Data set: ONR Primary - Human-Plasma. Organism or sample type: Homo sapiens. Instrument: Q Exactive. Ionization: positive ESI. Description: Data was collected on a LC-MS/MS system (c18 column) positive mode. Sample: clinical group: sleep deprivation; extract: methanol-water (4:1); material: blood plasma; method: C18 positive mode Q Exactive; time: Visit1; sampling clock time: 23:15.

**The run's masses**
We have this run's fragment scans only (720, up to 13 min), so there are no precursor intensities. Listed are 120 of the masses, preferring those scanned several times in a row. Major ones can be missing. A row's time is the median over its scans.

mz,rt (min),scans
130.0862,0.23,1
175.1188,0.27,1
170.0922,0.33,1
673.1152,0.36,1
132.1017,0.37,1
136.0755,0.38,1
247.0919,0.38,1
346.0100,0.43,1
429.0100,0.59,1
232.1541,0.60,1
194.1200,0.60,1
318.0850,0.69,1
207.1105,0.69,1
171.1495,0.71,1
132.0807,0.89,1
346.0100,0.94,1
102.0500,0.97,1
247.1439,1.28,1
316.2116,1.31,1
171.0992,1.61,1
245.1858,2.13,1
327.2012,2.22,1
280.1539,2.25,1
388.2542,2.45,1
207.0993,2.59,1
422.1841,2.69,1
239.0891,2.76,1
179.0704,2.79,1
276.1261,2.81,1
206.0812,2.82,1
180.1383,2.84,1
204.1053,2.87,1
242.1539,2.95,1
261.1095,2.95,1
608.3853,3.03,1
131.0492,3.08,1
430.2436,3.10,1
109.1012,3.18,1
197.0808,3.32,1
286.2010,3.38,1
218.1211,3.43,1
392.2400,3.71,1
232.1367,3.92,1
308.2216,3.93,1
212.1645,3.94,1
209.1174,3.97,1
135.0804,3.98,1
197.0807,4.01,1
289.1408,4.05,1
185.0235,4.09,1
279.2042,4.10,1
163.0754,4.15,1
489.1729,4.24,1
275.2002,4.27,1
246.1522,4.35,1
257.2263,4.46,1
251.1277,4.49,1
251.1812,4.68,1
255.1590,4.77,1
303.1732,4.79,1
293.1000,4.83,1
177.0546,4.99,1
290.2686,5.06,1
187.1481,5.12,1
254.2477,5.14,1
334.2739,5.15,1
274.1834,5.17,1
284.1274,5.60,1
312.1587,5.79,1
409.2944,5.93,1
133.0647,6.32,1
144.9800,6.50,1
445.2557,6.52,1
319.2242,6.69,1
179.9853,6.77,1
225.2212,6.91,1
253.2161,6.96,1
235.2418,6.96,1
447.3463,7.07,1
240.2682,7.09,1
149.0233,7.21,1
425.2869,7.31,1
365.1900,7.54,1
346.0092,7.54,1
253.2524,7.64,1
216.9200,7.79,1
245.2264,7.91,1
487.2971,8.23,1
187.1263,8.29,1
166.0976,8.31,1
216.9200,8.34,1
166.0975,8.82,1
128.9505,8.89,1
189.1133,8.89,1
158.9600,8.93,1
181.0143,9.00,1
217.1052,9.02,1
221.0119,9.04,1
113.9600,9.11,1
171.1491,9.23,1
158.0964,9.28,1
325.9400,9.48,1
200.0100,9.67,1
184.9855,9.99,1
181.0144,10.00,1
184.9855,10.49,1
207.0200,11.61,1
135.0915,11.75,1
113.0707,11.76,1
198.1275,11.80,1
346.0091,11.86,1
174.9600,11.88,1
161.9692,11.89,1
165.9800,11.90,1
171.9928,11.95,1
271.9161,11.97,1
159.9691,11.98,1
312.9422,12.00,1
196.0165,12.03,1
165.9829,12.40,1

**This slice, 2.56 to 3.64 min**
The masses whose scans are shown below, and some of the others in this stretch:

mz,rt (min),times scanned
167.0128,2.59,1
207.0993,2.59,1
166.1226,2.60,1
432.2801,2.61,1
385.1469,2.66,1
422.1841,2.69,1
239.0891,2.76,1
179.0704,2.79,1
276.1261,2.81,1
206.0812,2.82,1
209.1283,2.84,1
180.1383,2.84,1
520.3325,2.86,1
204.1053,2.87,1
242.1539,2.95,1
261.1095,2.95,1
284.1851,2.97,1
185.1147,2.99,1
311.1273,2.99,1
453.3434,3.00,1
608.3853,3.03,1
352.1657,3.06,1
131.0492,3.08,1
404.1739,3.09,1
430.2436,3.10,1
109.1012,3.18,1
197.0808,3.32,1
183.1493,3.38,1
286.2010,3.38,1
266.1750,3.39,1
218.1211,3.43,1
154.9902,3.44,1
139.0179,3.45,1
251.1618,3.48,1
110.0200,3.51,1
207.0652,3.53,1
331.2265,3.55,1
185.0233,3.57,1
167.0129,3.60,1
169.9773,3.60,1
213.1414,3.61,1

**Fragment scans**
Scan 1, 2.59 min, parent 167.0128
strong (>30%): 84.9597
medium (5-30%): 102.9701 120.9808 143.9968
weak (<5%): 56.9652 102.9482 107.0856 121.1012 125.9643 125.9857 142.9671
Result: Likely inorganic or metal-containing ion. Confidence 0.80.

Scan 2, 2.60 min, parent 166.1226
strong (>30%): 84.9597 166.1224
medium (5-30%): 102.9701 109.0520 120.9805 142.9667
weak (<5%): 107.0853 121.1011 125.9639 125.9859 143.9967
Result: Best ion formula, uncertain: C10H16NO+. Some main peaks are unassigned, so the spectrum may be mixed.

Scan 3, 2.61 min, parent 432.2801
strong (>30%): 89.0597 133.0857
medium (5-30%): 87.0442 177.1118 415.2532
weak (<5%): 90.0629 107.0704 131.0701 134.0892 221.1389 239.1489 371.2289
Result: Likely Nonaethylene glycol, OCCOCCOCCOCCOCCOCCOCCOCCOCCO (C18H38O10, [M+NH4]+). Confidence 0.88.
Chance of each structure for C18H38O10 [M+NH4]+: Nonaethylene glycol, OCCOCCOCCOCCOCCOCCOCCOCCOCCO: 88%; none of these: 12%
Peaks: 87.0442: C4H7O2+; 89.0597: C4H9O2+ from *CCOCCO; 133.0857: C6H13O3+ from *CCOCCOCCO; 177.1118: C8H17O4+ from *CCOCCOCCOCCO; 415.2532: C18H39O10+

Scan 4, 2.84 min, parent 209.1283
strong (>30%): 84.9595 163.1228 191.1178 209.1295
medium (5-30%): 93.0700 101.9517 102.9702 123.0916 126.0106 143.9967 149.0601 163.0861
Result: Ion formula C11H17N2O2+; adduct and structure open. Confidence 0.99.
Peaks: 93.0700: C7H9+; 123.0916: C7H11N2+; 149.0601: C9H9O2+; 163.0861: C9H11N2O+; 163.1228: C10H15N2+; 191.1178: C11H15N2O+; 209.1295: C11H17N2O2+ (precursor)

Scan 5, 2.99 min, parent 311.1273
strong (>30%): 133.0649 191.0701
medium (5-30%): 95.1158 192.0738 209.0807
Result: Ion formula C19H19O4+; adduct and structure open. Confidence 0.99.
Peaks: 133.0649: C9H9O+; 191.0701: C11H11O3+; 209.0807: C11H13O4+

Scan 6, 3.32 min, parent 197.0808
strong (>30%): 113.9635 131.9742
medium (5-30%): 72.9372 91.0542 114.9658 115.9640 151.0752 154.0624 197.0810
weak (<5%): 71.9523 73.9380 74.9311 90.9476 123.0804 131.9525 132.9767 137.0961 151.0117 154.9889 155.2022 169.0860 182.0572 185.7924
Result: C10H13O4+; most likely C10H12O4 as [M+H]+. No structure assigned. Some main peaks are unassigned, so the spectrum may be mixed.

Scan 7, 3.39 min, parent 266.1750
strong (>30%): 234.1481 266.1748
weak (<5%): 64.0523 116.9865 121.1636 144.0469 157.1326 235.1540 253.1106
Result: Ion formula C15H24NO3+; adduct and structure open. Confidence 0.92.
Peaks: 234.1481: C14H20NO2+; 266.1748: C15H24NO3+ (precursor)

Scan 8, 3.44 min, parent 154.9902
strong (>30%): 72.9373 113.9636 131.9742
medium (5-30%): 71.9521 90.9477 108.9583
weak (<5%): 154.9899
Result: Likely inorganic or metal-containing ion. Confidence 0.80.

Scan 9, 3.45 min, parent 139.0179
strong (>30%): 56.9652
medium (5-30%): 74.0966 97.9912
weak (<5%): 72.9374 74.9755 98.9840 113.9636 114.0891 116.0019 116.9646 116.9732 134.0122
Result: Likely inorganic or metal-containing ion. Confidence 0.80.

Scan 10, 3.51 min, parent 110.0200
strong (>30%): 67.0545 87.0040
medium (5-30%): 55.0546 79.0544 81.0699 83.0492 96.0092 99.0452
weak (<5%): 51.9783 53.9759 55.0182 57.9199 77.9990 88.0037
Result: Likely inorganic or metal-containing ion. This scan alone may not settle the call. Confidence 0.90.

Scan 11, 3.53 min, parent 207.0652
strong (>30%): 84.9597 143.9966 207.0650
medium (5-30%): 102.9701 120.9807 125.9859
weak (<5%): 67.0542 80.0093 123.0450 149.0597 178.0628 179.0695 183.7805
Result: Reads as calcium adduct ion (CaC5H15N2O4+). Confidence 0.91.

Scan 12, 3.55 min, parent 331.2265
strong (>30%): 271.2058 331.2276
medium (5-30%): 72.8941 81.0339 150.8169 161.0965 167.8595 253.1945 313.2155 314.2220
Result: Ion formula C21H31O3+; adduct and structure open. Confidence 1.00. Class: Prenol lipids.
Peaks: 81.0339: C5H5O+; 161.0965: C11H13O+; 253.1945: C19H25+; 271.2058: C19H27O+; 313.2155: C21H29O2+; 331.2276: C21H31O3+ (precursor)

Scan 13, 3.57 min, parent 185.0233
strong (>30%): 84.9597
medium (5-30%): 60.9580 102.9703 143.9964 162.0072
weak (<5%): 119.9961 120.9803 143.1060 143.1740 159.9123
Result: Reads as calcium adduct ion (CaC5H9N2O3+). Confidence 0.93.

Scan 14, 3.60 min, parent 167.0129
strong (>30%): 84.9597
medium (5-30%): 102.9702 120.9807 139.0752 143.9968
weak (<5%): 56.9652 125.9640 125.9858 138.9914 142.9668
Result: Likely inorganic or metal-containing ion. Confidence 0.80.

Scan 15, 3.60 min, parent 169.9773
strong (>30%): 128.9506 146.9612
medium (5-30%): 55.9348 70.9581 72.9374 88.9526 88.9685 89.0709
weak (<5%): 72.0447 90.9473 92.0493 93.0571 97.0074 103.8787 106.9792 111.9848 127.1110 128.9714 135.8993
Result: Likely inorganic or metal-containing ion. Confidence 0.80.

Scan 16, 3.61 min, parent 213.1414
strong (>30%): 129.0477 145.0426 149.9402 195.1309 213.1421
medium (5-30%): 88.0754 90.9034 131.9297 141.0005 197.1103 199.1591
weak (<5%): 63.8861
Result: Precursor loses H2O to 195.1309.

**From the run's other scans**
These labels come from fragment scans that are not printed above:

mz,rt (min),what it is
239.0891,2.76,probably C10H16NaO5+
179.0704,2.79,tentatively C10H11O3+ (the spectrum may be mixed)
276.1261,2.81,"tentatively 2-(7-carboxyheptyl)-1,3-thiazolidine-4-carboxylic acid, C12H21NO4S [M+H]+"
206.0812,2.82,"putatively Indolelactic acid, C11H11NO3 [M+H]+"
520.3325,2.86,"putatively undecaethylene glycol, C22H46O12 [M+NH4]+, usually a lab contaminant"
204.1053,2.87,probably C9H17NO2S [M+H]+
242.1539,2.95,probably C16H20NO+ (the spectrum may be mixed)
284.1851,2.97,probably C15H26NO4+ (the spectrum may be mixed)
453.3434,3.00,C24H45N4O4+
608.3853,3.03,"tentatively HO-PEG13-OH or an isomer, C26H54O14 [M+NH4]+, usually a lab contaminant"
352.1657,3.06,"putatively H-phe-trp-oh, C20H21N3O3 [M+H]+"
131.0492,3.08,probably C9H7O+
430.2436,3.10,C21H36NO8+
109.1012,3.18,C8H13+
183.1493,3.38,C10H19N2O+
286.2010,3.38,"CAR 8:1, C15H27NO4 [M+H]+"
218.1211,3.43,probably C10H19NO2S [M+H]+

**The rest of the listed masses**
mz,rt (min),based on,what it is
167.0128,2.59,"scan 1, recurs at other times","probably an inorganic or metal-containing ion (perhaps background, or a peak's tail)"
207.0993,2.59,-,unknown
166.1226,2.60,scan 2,tentatively C10H16NO+ (the spectrum may be mixed)
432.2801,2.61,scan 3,"likely Nonaethylene glycol, C18H38O10 [M+NH4]+, usually a lab contaminant"
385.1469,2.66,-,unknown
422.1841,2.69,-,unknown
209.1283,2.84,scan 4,C11H17N2O2+
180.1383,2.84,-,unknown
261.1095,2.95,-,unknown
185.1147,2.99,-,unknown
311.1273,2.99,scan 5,C19H19O4+
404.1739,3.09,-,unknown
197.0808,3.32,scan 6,probably C10H12O4 [M+H]+ (the spectrum may be mixed)
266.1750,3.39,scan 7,C15H24NO3+
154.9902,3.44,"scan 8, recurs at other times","probably an inorganic or metal-containing ion (perhaps background, or a peak's tail)"
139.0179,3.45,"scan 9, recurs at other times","probably an inorganic or metal-containing ion (perhaps background, or a peak's tail)"
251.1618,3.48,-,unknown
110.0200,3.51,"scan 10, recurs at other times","probably an inorganic or metal-containing ion (perhaps background, or a peak's tail)"
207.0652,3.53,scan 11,probably a calcium adduct ion
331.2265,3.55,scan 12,C21H31O3+
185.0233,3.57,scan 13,probably a calcium adduct ion
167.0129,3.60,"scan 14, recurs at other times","probably an inorganic or metal-containing ion (perhaps background, or a peak's tail)"
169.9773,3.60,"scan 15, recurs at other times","probably an inorganic or metal-containing ion (perhaps background, or a peak's tail)"
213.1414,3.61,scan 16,unknown